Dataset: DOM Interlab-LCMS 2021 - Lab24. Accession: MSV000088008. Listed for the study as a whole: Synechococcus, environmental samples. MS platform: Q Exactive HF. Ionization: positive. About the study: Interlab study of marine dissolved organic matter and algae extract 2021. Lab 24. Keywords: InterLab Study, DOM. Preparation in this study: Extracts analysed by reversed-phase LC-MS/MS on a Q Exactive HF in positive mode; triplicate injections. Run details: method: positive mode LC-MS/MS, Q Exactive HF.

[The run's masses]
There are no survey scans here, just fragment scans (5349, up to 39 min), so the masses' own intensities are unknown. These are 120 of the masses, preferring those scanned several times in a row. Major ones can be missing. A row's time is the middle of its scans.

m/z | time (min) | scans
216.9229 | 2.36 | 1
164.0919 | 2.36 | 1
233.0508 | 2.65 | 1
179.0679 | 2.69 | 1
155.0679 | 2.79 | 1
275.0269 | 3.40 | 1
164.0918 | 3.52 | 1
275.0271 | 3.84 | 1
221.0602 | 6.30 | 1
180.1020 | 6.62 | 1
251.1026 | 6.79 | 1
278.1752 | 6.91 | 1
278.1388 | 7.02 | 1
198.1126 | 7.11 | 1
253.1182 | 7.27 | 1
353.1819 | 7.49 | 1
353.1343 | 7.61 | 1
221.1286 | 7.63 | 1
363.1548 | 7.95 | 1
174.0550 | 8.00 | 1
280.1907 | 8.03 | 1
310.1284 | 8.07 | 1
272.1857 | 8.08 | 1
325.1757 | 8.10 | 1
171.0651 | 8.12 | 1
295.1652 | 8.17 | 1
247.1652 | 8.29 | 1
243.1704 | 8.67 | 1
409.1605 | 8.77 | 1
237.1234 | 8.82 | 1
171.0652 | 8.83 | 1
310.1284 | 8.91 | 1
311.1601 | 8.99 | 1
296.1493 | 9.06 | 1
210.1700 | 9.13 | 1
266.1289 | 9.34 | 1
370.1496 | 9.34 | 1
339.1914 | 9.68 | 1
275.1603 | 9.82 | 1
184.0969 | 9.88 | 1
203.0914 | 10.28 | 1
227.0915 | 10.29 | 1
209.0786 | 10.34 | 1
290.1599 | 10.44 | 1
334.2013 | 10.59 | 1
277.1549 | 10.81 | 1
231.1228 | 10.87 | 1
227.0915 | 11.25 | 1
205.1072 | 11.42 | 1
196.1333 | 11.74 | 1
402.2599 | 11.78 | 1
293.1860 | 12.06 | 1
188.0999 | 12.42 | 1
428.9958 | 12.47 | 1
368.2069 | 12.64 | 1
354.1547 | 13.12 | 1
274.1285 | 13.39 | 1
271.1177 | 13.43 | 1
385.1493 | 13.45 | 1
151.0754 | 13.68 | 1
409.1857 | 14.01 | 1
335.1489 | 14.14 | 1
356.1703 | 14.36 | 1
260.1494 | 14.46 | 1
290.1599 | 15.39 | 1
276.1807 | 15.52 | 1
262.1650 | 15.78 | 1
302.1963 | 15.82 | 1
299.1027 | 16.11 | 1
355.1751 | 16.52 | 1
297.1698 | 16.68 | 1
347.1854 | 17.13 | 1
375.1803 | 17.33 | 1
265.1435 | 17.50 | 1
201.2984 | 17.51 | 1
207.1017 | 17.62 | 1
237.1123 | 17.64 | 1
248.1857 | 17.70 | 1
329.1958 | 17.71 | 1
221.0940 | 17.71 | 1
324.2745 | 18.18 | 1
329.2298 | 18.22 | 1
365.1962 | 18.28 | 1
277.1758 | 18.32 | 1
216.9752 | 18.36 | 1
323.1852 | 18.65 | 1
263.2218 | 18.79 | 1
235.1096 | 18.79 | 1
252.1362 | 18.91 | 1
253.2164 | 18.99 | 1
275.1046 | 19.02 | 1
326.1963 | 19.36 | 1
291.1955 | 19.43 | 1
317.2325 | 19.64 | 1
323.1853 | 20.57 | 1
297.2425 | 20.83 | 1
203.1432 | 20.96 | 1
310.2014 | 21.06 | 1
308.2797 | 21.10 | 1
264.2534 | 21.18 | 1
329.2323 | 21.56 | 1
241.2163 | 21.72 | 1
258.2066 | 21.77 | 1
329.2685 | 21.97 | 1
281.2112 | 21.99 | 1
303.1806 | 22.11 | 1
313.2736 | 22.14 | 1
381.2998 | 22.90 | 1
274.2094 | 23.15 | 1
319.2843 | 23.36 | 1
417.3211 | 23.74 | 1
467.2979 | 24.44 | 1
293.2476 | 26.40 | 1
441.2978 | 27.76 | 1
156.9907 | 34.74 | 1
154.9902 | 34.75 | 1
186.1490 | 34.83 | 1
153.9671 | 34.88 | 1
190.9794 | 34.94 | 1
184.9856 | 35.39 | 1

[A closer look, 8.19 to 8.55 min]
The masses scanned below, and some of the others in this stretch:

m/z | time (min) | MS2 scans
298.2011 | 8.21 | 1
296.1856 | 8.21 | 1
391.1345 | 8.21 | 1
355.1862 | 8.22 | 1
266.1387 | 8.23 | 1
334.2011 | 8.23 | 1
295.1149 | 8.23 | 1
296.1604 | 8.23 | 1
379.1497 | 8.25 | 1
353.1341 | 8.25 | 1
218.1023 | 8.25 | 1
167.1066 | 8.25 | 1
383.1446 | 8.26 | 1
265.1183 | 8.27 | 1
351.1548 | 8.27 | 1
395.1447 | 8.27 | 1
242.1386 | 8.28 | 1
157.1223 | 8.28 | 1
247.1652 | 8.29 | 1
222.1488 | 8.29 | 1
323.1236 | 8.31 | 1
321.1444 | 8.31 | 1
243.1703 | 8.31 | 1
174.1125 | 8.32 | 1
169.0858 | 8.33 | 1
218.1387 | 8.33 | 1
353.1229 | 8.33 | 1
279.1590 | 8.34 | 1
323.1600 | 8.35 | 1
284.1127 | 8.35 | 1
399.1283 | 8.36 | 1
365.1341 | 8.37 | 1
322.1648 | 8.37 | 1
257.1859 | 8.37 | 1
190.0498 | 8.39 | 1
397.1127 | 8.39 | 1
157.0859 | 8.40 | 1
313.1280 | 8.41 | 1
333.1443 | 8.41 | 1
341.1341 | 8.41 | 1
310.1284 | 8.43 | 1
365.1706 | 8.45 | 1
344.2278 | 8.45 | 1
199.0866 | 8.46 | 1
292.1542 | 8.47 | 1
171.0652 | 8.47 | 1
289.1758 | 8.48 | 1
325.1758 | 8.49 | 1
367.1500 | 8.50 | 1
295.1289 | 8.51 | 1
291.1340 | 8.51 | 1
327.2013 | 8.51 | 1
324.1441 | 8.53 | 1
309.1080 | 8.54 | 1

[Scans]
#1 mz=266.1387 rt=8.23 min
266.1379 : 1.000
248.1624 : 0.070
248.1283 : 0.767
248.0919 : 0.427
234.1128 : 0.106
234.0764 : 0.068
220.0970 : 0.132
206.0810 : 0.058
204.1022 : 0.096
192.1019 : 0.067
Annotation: Likely calcium adduct ion: CaC11H25NO2Na+.

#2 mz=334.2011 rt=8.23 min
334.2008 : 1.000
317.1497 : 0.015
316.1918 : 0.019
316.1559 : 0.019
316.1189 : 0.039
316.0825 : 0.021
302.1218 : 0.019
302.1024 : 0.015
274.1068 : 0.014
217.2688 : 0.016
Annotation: Tentative composition C19H28NO4+. A better scan would help confirm this.

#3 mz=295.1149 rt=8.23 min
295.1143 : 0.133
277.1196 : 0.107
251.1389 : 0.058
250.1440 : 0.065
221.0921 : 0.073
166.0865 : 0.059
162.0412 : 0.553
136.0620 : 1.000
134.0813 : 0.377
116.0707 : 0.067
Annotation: Ion C11H15N6O4+, likely [M+H]+ of C11H14N6O4; structure open.
Peak formulas, by exact mass:
116.0707 C5H10NO2+
134.0813 C5H12NO3+
136.0620 C5H6N5+
162.0412 C6H4N5O+
295.1143 C11H15N6O4+ (precursor)
Candidates for C11H14N6O4 [M+H]+, with the chance of each:
NC(=O)Nc1ncnc2c1ncn2C1CC(O)C(CO)O1 0.09
O=C(Nc1ncnc2nc[nH]c12)NC1COC(CO)C1O (in silico) 0.03
something else 0.88

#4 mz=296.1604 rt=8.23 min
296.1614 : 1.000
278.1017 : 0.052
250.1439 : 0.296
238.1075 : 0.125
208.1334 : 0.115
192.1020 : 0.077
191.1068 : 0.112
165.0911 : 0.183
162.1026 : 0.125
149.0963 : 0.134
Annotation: Tentative composition C14H22N3O4+.
Peak formulas, by exact mass:
149.0963 C10H13O+
162.1026 C9H12N3+
165.0911 C10H13O2+
191.1068 C12H15O2+
192.1020 C11H14NO2+
208.1334 C12H18NO2+ (loss of C2H4N2O2)
238.1075 C12H16NO4+ (loss of C2H6N2)
296.1614 C14H22N3O4+ (precursor)

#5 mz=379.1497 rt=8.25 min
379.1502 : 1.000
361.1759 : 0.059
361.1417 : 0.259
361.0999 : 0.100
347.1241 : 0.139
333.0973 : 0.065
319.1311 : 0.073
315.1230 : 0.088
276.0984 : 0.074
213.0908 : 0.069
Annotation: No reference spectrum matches. No formula scored well. Neutral losses: CH4O to 347.1241.

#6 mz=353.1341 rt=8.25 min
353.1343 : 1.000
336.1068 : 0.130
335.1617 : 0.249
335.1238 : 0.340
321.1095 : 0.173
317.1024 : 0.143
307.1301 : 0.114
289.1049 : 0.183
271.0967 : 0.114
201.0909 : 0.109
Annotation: Tentative composition C16H21N2O7+. A better scan would help confirm this.
Peak formulas, by exact mass:
201.0909 C13H13O2+
307.1301 C15H19N2O5+ (loss of CH2O2)
335.1238 C16H19N2O6+ (loss of H2O)
353.1343 C16H21N2O7+ (precursor)

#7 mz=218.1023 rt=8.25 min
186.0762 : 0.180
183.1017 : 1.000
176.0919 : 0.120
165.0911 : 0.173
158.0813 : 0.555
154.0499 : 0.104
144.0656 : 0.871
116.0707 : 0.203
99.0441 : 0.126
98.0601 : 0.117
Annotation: Ion C9H16NO5+, likely [M+H]+ of C9H15NO5; structure open.
Peak formulas, by exact mass:
98.0601 C5H8NO+
99.0441 C5H7O2+
116.0707 C5H10NO2+
144.0656 C6H10NO3+ (loss of C3H6O2)
154.0499 C7H8NO3+
158.0813 C7H12NO3+ (loss of C2H4O2)
176.0919 C7H14NO4+ (loss of C2H2O)
186.0762 C8H12NO4+ (loss of CH4O)
Candidates for C9H15NO5 [M+H]+, with the chance of each:
dimethyl (2S)-2-acetamidopentanedioate, COC(=O)CCC(NC(C)=O)C(=O)OC 0.45
2-(butanoylamino)pentanedioic acid, CCCC(=O)NC(CCC(=O)O)C(=O)O 0.16
something else 0.39

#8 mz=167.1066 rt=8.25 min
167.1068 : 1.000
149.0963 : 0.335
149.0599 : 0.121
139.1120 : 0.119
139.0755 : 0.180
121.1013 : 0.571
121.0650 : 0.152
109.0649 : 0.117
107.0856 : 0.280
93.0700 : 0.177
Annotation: Ion C10H15O2+, likely [M+H]+ of C10H14O2; structure open.
Peak formulas, by exact mass:
93.0700 C7H9+ (loss of C3H6O2)
107.0856 C8H11+ (loss of C2H4O2)
109.0649 C7H9O+ (loss of C3H6O)
121.0650 C8H9O+ (loss of C2H6O)
121.1013 C9H13+ (loss of CH2O2)
139.0755 C8H11O2+ (loss of C2H4)
139.1120 C9H15O+ (loss of CO)
149.0963 C10H13O+ (loss of H2O)
167.1068 C10H15O2+ (precursor)

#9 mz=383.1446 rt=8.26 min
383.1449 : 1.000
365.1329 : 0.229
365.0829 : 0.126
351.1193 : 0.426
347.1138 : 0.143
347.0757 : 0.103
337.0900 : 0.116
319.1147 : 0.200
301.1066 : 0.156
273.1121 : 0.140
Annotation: Tentative composition C17H23N2O8+. A better scan would help confirm this.
Peak formulas, by exact mass:
273.1121 C16H17O4+
319.1147 C12H19N2O8+ (loss of C5H4)
351.1193 C16H19N2O7+ (loss of CH4O)
383.1449 C17H23N2O8+ (precursor)

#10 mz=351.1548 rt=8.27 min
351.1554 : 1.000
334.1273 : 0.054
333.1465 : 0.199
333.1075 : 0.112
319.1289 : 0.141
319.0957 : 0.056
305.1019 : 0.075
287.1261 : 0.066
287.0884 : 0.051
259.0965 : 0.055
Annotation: The ion is C17H23N2O6+.
Peak formulas, by exact mass:
259.0965 C15H15O4+ (loss of C2H8N2O2)
305.1019 C16H17O6+ (loss of CH6N2)
319.1289 C16H19N2O5+ (loss of CH4O)
351.1554 C17H23N2O6+ (precursor)

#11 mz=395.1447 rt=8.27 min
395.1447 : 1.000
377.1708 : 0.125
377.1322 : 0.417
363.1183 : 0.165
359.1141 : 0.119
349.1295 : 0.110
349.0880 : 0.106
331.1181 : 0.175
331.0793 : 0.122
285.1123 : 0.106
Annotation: Ion C18H23N2O8+, likely [M+H]+ of C18H22N2O8; structure open. A better scan would help confirm this.
Peak formulas, by exact mass:
285.1123 C17H17O4+
363.1183 C17H19N2O7+ (loss of CH4O)
395.1447 C18H23N2O8+ (precursor)

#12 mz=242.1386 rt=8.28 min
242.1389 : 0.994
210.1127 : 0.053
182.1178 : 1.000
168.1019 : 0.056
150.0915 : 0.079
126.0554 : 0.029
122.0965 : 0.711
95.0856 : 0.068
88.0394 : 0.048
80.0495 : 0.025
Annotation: The ion is C12H20NO4+. Likely class: Carboxylic acids and derivatives.
Peak formulas, by exact mass:
88.0394 C3H6NO2+
95.0856 C7H11+
122.0965 C8H12N+
150.0915 C9H12NO+ (loss of C3H8O3)
168.1019 C9H14NO2+ (loss of C3H6O2)
182.1178 C10H16NO2+ (loss of C2H4O2)
210.1127 C11H16NO3+ (loss of CH4O)
242.1389 C12H20NO4+ (precursor)

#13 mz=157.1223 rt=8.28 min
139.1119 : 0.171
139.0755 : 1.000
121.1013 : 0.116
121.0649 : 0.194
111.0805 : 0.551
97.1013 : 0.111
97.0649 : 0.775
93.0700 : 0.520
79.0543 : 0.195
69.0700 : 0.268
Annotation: Ion C9H17O2+, likely [M+H]+ of C9H16O2; structure open.
Peak formulas, by exact mass:
69.0700 C5H9+ (loss of C4H8O2)
79.0543 C6H7+
93.0700 C7H9+
97.0649 C6H9O+ (loss of C3H8O)
97.1013 C7H13+ (loss of C2H4O2)
111.0805 C7H11O+ (loss of C2H6O)
121.1013 C9H13+ (loss of 2 H2O)
139.1119 C9H15O+ (loss of H2O)

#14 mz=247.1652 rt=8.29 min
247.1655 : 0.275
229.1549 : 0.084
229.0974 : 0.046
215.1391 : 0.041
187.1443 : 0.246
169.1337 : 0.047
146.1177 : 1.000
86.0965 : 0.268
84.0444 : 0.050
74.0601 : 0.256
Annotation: Ion C11H23N2O4+, likely [M+H]+ of C11H22N2O4; structure open. Likely class: Carboxylic acids and derivatives.
Peak formulas, by exact mass:
74.0601 C3H8NO+
84.0444 C4H6NO+
86.0965 C5H12N+
146.1177 C7H16NO2+
169.1337 C9H17N2O+ (loss of C2H6O3)
187.1443 C9H19N2O2+ (loss of C2H4O2)
215.1391 C10H19N2O3+ (loss of CH4O)
229.1549 C11H21N2O3+ (loss of H2O)
247.1655 C11H23N2O4+ (precursor)
Candidates for C11H22N2O4 [M+H]+, with the chance of each:
CCC(C)C(NC(=O)C(N)C(C)O)C(=O)OC (in silico) 0.07
COC(=O)C(CC(C)C)NC(=O)C(N)C(C)O (in silico) 0.06
something else 0.87

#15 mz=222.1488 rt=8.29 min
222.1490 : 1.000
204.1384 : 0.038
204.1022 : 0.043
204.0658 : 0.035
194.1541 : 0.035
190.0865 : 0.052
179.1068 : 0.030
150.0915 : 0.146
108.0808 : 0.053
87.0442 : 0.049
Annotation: The ion is C13H20NO2+.
Peak formulas, by exact mass:
87.0442 C4H7O2+
108.0808 C7H10N+
150.0915 C9H12NO+ (loss of C4H8O)
179.1068 C11H15O2+ (loss of C2H5N)
194.1541 C12H20NO+ (loss of CO)
204.1384 C13H18NO+ (loss of H2O)
222.1490 C13H20NO2+ (precursor)

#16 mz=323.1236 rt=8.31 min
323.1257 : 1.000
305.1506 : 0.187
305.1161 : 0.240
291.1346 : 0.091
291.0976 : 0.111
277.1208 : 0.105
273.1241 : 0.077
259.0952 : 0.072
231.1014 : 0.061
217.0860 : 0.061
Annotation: Ion C15H19N2O6+, likely [M+H]+ of C15H18N2O6; structure open. A better scan would help confirm this.
Peak formulas, by exact mass:
217.0860 C13H13O3+
231.1014 C14H15O3+ (loss of CH4N2O3)
291.0976 C14H15N2O5+ (loss of CH4O)
323.1257 C15H19N2O6+ (precursor)

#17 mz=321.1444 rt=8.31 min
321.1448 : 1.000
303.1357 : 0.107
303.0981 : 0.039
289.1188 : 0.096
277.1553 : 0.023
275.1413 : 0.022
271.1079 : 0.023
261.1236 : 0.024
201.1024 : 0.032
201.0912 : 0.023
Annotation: The ion is C16H21N2O5+.
Peak formulas, by exact mass:
201.0912 C13H13O2+
201.1024 C12H13N2O+
261.1236 C14H17N2O3+ (loss of C2H4O2)
271.1079 C15H15N2O3+
277.1553 C15H21N2O3+ (loss of CO2)
289.1188 C15H17N2O4+ (loss of CH4O)
321.1448 C16H21N2O5+ (precursor)

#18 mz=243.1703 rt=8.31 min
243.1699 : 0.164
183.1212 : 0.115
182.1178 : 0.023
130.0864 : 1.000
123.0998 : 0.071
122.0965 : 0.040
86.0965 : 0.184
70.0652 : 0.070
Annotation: Ion C12H23N2O3+, likely [M+H]+ of C12H22N2O3; structure open. Likely class: Carboxylic acids and derivatives.
Peak formulas, by exact mass:
70.0652 C4H8N+
86.0965 C5H12N+
122.0965 C8H12N+
130.0864 C6H12NO2+
243.1699 C12H23N2O3+ (precursor)
Candidates for C12H22N2O3 [M+H]+, with the chance of each:
CCC(C)C(N)C(=O)N1CCCC1C(=O)OC (in silico) 0.13
something else 0.87

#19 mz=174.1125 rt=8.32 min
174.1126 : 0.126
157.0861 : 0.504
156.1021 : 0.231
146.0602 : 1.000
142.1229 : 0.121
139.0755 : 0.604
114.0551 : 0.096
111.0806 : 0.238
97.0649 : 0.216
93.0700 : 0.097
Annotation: The ion is C8H16NO3+.
Peak formulas, by exact mass:
93.0700 C7H9+
97.0649 C6H9O+ (loss of C2H7NO2)
111.0806 C7H11O+ (loss of CH5NO2)
139.0755 C8H11O2+ (loss of H2O + NH3)
156.1021 C8H14NO2+ (loss of H2O)
157.0861 C8H13O3+ (loss of NH3)
174.1126 C8H16NO3+ (precursor)

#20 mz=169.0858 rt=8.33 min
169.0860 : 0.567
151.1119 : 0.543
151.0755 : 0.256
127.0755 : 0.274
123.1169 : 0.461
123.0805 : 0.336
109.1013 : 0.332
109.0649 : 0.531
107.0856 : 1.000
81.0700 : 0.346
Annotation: Ion C9H13O3+, likely [M+H]+ of C9H12O3; structure open.
Peak formulas, by exact mass:
81.0700 C6H9+ (loss of C3H4O3)
107.0856 C8H11+ (loss of CH2O3)
109.0649 C7H9O+ (loss of C2H4O2)
123.0805 C8H11O+ (loss of CH2O2)
127.0755 C7H11O2+ (loss of C2H2O)
151.0755 C9H11O2+ (loss of H2O)
169.0860 C9H13O3+ (precursor)

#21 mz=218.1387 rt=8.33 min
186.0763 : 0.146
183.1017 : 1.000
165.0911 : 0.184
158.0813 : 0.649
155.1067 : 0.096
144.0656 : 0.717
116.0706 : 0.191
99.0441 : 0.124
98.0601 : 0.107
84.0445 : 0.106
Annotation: The ion is C10H20NO4+. A better scan would help confirm this.
Peak formulas, by exact mass:
84.0445 C4H6NO+
98.0601 C5H8NO+
99.0441 C5H7O2+
116.0706 C5H10NO2+
144.0656 C6H10NO3+ (loss of C4H10O)
155.1067 C9H15O2+ (loss of CH5NO2)
158.0813 C7H12NO3+ (loss of C3H8O)
165.0911 C10H13O2+ (loss of 2 H2O + NH3)
183.1017 C10H15O3+ (loss of H2O + NH3)

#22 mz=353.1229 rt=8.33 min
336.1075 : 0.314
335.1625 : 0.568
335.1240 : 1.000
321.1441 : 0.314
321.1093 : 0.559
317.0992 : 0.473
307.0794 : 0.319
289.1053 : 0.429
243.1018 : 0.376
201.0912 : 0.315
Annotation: Tentative composition C17H21O8+. A better scan would help confirm this.

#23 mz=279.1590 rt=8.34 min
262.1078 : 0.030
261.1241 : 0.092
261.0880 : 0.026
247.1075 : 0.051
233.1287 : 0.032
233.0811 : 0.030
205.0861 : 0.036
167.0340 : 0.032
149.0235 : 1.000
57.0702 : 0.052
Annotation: Tentatively Dibutyl phthalate, CCCCOC(=O)c1ccccc1C(=O)OCCCC or a related isomer (C16H22O4, [M+H]+). Likely class: Benzene and substituted derivatives.
Peak formulas, by exact mass:
57.0702 C4H9+
149.0235 C8H5O3+

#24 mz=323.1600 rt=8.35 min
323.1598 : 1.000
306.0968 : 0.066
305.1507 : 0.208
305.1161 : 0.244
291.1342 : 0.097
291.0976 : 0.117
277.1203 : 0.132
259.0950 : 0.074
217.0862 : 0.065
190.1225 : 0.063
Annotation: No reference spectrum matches. No formula scored well. Neutral losses: H2O to 305.1507, CH4O to 291.1342.

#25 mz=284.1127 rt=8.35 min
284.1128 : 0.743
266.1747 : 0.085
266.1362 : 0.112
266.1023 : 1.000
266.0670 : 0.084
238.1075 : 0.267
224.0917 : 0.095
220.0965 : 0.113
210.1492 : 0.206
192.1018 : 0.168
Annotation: Ion C13H18NO6+, likely [M+H]+ of C13H17NO6; structure open.
Peak formulas, by exact mass:
192.1018 C11H14NO2+ (loss of C2H4O4)
220.0965 C12H14NO3+ (loss of CH2O2 + H2O)
224.0917 C11H14NO4+ (loss of C2H4O2)
238.1075 C12H16NO4+ (loss of CH2O2)
266.1023 C13H16NO5+ (loss of H2O)
284.1128 C13H18NO6+ (precursor)

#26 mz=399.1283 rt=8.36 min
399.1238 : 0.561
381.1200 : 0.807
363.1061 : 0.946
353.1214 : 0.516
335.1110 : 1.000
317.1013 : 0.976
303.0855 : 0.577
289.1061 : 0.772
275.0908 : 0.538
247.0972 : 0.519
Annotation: Ion C18H23O10+, likely [M+H]+ of C18H22O10; structure open.
Peak formulas, by exact mass:
247.0972 C14H15O4+
275.0908 C15H15O5+

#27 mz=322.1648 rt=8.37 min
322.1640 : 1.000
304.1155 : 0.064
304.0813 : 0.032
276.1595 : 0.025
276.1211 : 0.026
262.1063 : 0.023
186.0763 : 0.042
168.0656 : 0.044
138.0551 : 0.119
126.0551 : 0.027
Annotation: The ion is C17H24NO5+.
Peak formulas, by exact mass:
126.0551 C6H8NO2+
138.0551 C7H8NO2+
168.0656 C8H10NO3+
186.0763 C8H12NO4+
276.1595 C16H22NO3+ (loss of CH2O2)
322.1640 C17H24NO5+ (precursor)

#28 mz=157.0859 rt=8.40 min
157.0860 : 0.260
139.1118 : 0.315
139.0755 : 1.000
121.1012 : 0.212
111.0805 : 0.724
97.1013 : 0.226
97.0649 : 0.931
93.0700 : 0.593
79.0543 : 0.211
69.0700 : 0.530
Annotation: The ion is C8H13O3+.
Peak formulas, by exact mass:
69.0700 C5H9+ (loss of C3H4O3)
79.0543 C6H7+ (loss of C2H6O3)
93.0700 C7H9+ (loss of CH2O2 + H2O)
97.0649 C6H9O+ (loss of C2H4O2)
111.0805 C7H11O+ (loss of CH2O2)
139.0755 C8H11O2+ (loss of H2O)
157.0860 C8H13O3+ (precursor)

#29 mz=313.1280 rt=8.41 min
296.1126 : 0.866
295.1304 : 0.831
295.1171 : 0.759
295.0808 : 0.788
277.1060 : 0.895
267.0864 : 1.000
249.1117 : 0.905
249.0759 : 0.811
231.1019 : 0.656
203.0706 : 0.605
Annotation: Ion C15H21O7+, likely [M+H]+ of C15H20O7; structure open.
Peak formulas, by exact mass:
203.0706 C12H11O3+
231.1019 C14H15O3+
249.0759 C13H13O5+
249.1117 C14H17O4+ (loss of CH2O2 + H2O)
267.0864 C13H15O6+ (loss of C2H6O)
295.1171 C15H19O6+ (loss of H2O)

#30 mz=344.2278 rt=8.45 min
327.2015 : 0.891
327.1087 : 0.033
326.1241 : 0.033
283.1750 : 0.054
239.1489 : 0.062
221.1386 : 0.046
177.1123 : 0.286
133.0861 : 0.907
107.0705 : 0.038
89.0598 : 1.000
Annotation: [M+NH4]+ of C14H30O8: heptaethylene glycol, OCCOCCOCCOCCOCCOCCOCCO. Likely class: Organooxygen compounds.
Peak formulas, by exact mass:
89.0598 C4H9O2+
133.0861 C6H13O3+
177.1123 C8H17O4+
239.1489 C10H23O6+
283.1750 C12H27O7+ (loss of C2H7NO)
327.2015 C14H31O8+ (loss of NH3)
Candidates for C14H30O8 [M+NH4]+, with the chance of each:
heptaethylene glycol, OCCOCCOCCOCCOCCOCCOCCO 0.95
something else 0.05

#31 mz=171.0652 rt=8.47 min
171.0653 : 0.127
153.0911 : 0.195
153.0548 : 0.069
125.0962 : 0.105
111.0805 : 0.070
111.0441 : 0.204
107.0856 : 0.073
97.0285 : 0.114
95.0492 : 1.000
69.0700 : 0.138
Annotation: Ion C8H11O4+, likely [M+H]+ of C8H10O4; structure open.
Peak formulas, by exact mass:
69.0700 C5H9+
95.0492 C6H7O+ (loss of C2H4O3)
97.0285 C5H5O2+ (loss of C3H6O2)
111.0441 C6H7O2+ (loss of C2H4O2)
153.0548 C8H9O3+ (loss of H2O)
171.0653 C8H11O4+ (precursor)

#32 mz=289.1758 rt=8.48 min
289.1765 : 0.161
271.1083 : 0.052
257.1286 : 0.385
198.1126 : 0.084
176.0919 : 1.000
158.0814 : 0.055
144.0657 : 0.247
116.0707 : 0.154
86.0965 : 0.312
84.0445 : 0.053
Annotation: Ion C13H25N2O5+, likely [M+H]+ of C13H24N2O5; structure open. Likely class: Carboxylic acids and derivatives.
Peak formulas, by exact mass:
84.0445 C4H6NO+
86.0965 C5H12N+
116.0707 C5H10NO2+
144.0657 C6H10NO3+
158.0814 C7H12NO3+
176.0919 C7H14NO4+
198.1126 C10H16NO3+ (loss of C3H9NO2)
289.1765 C13H25N2O5+ (precursor)

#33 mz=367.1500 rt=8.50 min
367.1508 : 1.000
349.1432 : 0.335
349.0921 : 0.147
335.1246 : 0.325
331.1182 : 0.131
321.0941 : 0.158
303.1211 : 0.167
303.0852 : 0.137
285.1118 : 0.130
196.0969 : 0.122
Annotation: Tentative composition C17H23N2O7+. This ion alone may not settle the call.
Peak formulas, by exact mass:
196.0969 C10H14NO3+
335.1246 C16H19N2O6+ (loss of CH4O)
367.1508 C17H23N2O7+ (precursor)

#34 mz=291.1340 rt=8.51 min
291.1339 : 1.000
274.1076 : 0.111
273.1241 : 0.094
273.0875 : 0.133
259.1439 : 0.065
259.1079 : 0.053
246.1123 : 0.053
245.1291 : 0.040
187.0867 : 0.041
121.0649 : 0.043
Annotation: The ion is C15H19N2O4+.
Peak formulas, by exact mass:
121.0649 C8H9O+
187.0867 C11H11N2O+
245.1291 C14H17N2O2+ (loss of CH2O2)
246.1123 C14H16NO3+ (loss of CH3NO)
259.1079 C14H15N2O3+ (loss of CH4O)
273.1241 C15H17N2O3+ (loss of H2O)
274.1076 C15H16NO4+ (loss of NH3)
291.1339 C15H19N2O4+ (precursor)

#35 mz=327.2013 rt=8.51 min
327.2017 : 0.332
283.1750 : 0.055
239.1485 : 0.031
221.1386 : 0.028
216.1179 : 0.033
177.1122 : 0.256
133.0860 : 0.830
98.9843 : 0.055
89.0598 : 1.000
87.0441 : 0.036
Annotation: Comes out with scan 30, and the two masses fit one molecule, C14H30O8, as [M+NH4]+ there and [M+H]+ here. The ion is then C14H31O8+.
Peak formulas, by exact mass:
89.0598 C4H9O2+
133.0860 C6H13O3+
177.1122 C8H17O4+
283.1750 C12H27O7+ (loss of C2H4O)
327.2017 C14H31O8+ (precursor)

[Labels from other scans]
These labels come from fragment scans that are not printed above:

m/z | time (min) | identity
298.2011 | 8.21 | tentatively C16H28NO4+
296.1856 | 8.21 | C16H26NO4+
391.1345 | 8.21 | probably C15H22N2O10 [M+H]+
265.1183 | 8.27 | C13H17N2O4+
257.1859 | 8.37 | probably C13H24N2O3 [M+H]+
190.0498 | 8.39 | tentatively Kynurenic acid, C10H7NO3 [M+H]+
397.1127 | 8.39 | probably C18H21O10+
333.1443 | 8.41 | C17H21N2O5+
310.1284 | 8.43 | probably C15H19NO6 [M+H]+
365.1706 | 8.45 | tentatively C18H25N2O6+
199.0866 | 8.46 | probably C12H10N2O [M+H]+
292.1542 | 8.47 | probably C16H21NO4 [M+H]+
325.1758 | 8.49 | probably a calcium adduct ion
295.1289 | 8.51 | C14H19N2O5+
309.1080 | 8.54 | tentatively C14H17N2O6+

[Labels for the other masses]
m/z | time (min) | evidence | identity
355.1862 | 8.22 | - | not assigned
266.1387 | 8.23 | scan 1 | probably a calcium adduct ion
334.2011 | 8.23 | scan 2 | tentatively C19H28NO4+
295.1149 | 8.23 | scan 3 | probably C11H14N6O4 [M+H]+
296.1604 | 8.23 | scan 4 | tentatively C14H22N3O4+
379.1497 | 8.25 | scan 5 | not assigned
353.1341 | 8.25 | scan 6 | tentatively C16H21N2O7+
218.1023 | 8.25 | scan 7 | probably C9H15NO5 [M+H]+
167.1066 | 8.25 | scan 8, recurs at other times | probably C10H14O2 [M+H]+ (perhaps background, or a peak's tail)
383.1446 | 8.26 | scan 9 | tentatively C17H23N2O8+
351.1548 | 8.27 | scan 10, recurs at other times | C17H23N2O6+ (perhaps background, or a peak's tail)
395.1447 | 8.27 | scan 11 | probably C18H22N2O8 [M+H]+
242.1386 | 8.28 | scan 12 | C12H20NO4+
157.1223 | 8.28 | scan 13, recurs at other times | probably C9H16O2 [M+H]+ (perhaps background, or a peak's tail)
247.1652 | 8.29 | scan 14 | probably C11H22N2O4 [M+H]+
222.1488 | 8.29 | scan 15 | C13H20NO2+
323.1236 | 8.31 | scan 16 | probably C15H18N2O6 [M+H]+
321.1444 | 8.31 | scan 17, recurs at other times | C16H21N2O5+ (perhaps background, or a peak's tail)
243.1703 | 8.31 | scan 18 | probably C12H22N2O3 [M+H]+
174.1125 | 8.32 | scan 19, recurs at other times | C8H16NO3+ (perhaps background, or a peak's tail)
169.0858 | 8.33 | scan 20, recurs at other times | probably C9H12O3 [M+H]+ (perhaps background, or a peak's tail)
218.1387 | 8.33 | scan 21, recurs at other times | probably C10H20NO4+ (perhaps background, or a peak's tail)
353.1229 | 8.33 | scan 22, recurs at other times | tentatively C17H21O8+ (perhaps background, or a peak's tail)
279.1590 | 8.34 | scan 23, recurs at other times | tentatively Dibutyl phthalate or an isomer, C16H22O4 [M+H]+, usually a lab contaminant (perhaps background, or a peak's tail)
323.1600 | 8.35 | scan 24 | not assigned
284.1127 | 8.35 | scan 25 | probably C13H17NO6 [M+H]+
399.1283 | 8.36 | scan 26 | probably C18H22O10 [M+H]+
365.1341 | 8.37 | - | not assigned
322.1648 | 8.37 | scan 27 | C17H24NO5+
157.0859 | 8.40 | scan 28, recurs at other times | C8H13O3+ (perhaps background, or a peak's tail)
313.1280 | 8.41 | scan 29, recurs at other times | probably C15H20O7 [M+H]+ (perhaps background, or a peak's tail)
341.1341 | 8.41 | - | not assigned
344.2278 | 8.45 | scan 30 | heptaethylene glycol, C14H30O8 [M+NH4]+, usually a lab contaminant
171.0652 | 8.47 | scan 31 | probably C8H10O4 [M+H]+
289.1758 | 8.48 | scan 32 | probably C13H24N2O5 [M+H]+
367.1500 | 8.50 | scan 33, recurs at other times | tentatively C17H23N2O7+ (perhaps background, or a peak's tail)
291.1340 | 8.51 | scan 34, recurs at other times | C15H19N2O4+ (perhaps background, or a peak's tail)
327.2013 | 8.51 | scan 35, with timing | probably [M+H]+ of the molecule that gives 344.2278 (heptaethylene glycol), usually a lab contaminant
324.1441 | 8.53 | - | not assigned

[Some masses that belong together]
- At 8.45 min, 2 masses probably come from one molecule, heptaethylene glycol (C14H30O8), usually a lab contaminant: 344.2278 [M+NH4]+ and 327.2013 [M+H]+.